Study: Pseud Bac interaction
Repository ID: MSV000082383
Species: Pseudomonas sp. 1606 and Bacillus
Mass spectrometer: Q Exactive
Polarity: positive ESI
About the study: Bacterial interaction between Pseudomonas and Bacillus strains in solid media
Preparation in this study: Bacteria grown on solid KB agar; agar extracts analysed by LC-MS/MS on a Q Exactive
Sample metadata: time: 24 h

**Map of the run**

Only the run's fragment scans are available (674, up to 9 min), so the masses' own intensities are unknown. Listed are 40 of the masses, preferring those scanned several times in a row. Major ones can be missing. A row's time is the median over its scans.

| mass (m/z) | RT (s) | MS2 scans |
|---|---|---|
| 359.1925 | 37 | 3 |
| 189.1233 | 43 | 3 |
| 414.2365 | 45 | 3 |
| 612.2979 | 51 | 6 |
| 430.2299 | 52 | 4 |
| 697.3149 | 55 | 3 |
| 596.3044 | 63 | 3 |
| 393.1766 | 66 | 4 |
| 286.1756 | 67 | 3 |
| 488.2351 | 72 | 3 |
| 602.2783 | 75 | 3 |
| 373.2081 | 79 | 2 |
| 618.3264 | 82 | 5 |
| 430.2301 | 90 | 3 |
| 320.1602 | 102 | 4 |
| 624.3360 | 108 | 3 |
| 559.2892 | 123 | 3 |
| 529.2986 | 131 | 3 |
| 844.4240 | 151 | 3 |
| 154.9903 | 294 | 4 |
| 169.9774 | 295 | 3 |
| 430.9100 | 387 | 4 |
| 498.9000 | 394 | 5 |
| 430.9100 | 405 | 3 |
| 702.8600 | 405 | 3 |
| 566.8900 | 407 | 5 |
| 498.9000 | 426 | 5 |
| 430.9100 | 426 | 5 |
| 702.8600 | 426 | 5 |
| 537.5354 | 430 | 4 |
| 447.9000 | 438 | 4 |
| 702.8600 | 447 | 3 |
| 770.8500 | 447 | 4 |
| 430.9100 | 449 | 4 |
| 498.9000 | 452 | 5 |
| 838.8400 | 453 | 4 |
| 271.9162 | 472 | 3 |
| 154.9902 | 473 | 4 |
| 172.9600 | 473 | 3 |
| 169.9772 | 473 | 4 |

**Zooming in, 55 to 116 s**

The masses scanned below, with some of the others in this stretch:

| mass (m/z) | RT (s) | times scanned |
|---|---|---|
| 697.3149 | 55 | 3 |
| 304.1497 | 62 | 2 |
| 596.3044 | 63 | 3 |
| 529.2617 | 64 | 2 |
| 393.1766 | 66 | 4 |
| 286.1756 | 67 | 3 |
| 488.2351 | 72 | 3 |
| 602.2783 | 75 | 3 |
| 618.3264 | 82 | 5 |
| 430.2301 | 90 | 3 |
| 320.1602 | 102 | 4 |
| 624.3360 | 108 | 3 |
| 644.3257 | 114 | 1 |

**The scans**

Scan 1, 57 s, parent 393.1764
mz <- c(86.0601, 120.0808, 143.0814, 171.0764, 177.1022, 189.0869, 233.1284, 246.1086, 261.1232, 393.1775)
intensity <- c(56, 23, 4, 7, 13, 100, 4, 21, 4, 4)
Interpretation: Likely formula C18H24N4O6 ([M+H]+, ion C18H25N4O6+).
Peaks: 86.0601 = C4H8NO+ | 120.0808 = C8H10N+ | 143.0814 = C6H11N2O2+ | 171.0764 = C7H11N2O3+ | 177.1022 = C10H13N2O+ | 189.0869 = C7H13N2O4+ | 246.1086 = C9H16N3O5+ | 393.1775 = precursor
Chance of each structure for C18H24N4O6 [M+H]+: NC(Cc1ccccc1)C(=O)NCC(=O)N1CC(O)CC1C(=O)NCC(=O)O (in silico) 19% | NCC(=O)NC(Cc1ccccc1)C(=O)N1CC(O)CC1C(=O)NCC(=O)O (in silico) 3% | not listed 78%

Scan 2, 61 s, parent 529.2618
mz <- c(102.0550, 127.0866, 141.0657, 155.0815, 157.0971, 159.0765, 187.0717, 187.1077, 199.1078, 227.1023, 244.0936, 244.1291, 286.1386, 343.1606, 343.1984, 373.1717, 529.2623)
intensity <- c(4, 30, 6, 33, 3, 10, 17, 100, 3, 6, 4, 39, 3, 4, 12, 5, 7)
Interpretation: Likely formula C22H36N6O9 ([M+H]+, ion C22H37N6O9+). Likely class: Polypeptides.
Peaks: 127.0866 = C6H11N2O+ | 141.0657 = C6H9N2O2+ | 155.0815 = C7H11N2O2+ | 159.0765 = C6H11N2O3+ | 187.1077 = C8H15N2O3+ | 227.1023 = C10H15N2O4+ | 244.1291 = C10H18N3O4+ | 343.1606 = C14H23N4O6+ | 343.1984 = C15H27N4O5+ | 373.1717 = C15H25N4O7+ | 529.2623 = precursor
Chance of each structure for C22H36N6O9 [M+H]+: CC(NC(=O)C1CCCN1C(=O)CNC(=O)C(NC(=O)C(CCC(=O)O)NC(=O)CN)C(C)C)C(=O)O (in silico) 14% | not listed 86%

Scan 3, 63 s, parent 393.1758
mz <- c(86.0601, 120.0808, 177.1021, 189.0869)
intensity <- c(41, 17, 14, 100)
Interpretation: Likely formula C18H24N4O6 ([M+H]+, ion C18H25N4O6+).
Peaks: 86.0601 = C4H8NO+ | 120.0808 = C8H10N+ | 177.1021 = C10H13N2O+ | 189.0869 = C7H13N2O4+
Chance of each structure for C18H24N4O6 [M+H]+: NC(Cc1ccccc1)C(=O)NCC(=O)N1CC(O)CC1C(=O)NCC(=O)O (in silico) 19% | NCC(=O)NC(Cc1ccccc1)C(=O)N1CC(O)CC1C(=O)NCC(=O)O (in silico) 3% | not listed 78%

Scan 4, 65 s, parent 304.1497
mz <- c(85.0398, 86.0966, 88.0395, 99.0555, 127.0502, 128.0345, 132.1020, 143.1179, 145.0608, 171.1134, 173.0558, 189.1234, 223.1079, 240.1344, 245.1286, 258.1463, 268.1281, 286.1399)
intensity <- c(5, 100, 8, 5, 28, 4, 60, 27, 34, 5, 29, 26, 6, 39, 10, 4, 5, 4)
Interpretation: Likely formula C12H21N3O6 ([M+H]+, ion C12H22N3O6+).
Peaks: 85.0398 = C3H5N2O+ | 86.0966 = C5H12N+ | 88.0395 = C3H6NO2+ | 99.0555 = C4H7N2O+ | 127.0502 = C5H7N2O2+ | 132.1020 = C6H14NO2+ | 143.1179 = C7H15N2O+ | 145.0608 = C5H9N2O3+ | 171.1134 = C8H15N2O2+ | 173.0558 = C6H9N2O4+ | 189.1234 = C8H17N2O3+ | 223.1079 = C11H15N2O3+ | 240.1344 = C11H18N3O3+ (loss of CH2O2 + H2O) | 268.1281 = C12H18N3O4+ (loss of 2 H2O) | 286.1399 = C12H20N3O5+ (loss of H2O)
Chance of each structure for C12H21N3O6 [M+H]+: Asp-Gly-Leu, CC(C)CC(NC(=O)CNC(=O)C(N)CC(=O)O)C(=O)O 17% | Asp-Gly-Ile, CCC(C)C(NC(=O)CNC(=O)C(N)CC(=O)O)C(=O)O 9% | not listed 74%

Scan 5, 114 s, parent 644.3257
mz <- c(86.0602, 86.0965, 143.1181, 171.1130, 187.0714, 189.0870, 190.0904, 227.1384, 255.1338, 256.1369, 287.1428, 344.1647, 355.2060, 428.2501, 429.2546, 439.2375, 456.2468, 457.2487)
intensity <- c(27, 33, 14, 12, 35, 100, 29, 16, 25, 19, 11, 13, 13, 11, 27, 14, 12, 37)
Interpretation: Likely formula C27H45N7O11 ([M+H]+, ion C27H46N7O11+). This scan alone may not settle the call.
Peaks: 86.0602 = C4H8NO+ | 86.0965 = C5H12N+ | 143.1181 = C7H15N2O+ | 171.1130 = C8H15N2O2+ | 187.0714 = C7H11N2O4+ | 189.0870 = C7H13N2O4+ | 227.1384 = C11H19N2O3+ | 287.1428 = C21H19O+ | 429.2546 = C16H37N4O9+ | 457.2487 = C17H37N4O10+

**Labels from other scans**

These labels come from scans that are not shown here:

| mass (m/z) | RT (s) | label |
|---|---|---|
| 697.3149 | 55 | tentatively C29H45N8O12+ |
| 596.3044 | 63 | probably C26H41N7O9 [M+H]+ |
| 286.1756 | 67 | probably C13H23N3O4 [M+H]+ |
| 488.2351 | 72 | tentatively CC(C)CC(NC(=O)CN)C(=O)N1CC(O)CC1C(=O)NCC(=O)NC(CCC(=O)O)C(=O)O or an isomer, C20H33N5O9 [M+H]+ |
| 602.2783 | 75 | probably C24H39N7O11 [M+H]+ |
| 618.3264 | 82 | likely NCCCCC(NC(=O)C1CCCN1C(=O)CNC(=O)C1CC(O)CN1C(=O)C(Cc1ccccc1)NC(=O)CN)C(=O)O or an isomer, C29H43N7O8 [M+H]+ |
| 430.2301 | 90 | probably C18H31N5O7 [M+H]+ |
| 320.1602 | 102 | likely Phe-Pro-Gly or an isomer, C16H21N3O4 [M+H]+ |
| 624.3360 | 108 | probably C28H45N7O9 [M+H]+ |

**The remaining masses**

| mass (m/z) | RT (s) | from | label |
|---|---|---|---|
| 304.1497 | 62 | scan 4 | probably C12H21N3O6 [M+H]+ |
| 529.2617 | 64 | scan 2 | probably C22H36N6O9 [M+H]+ |
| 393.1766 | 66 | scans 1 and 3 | probably C18H24N4O6 [M+H]+ |
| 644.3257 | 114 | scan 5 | probably C27H45N7O11 [M+H]+ |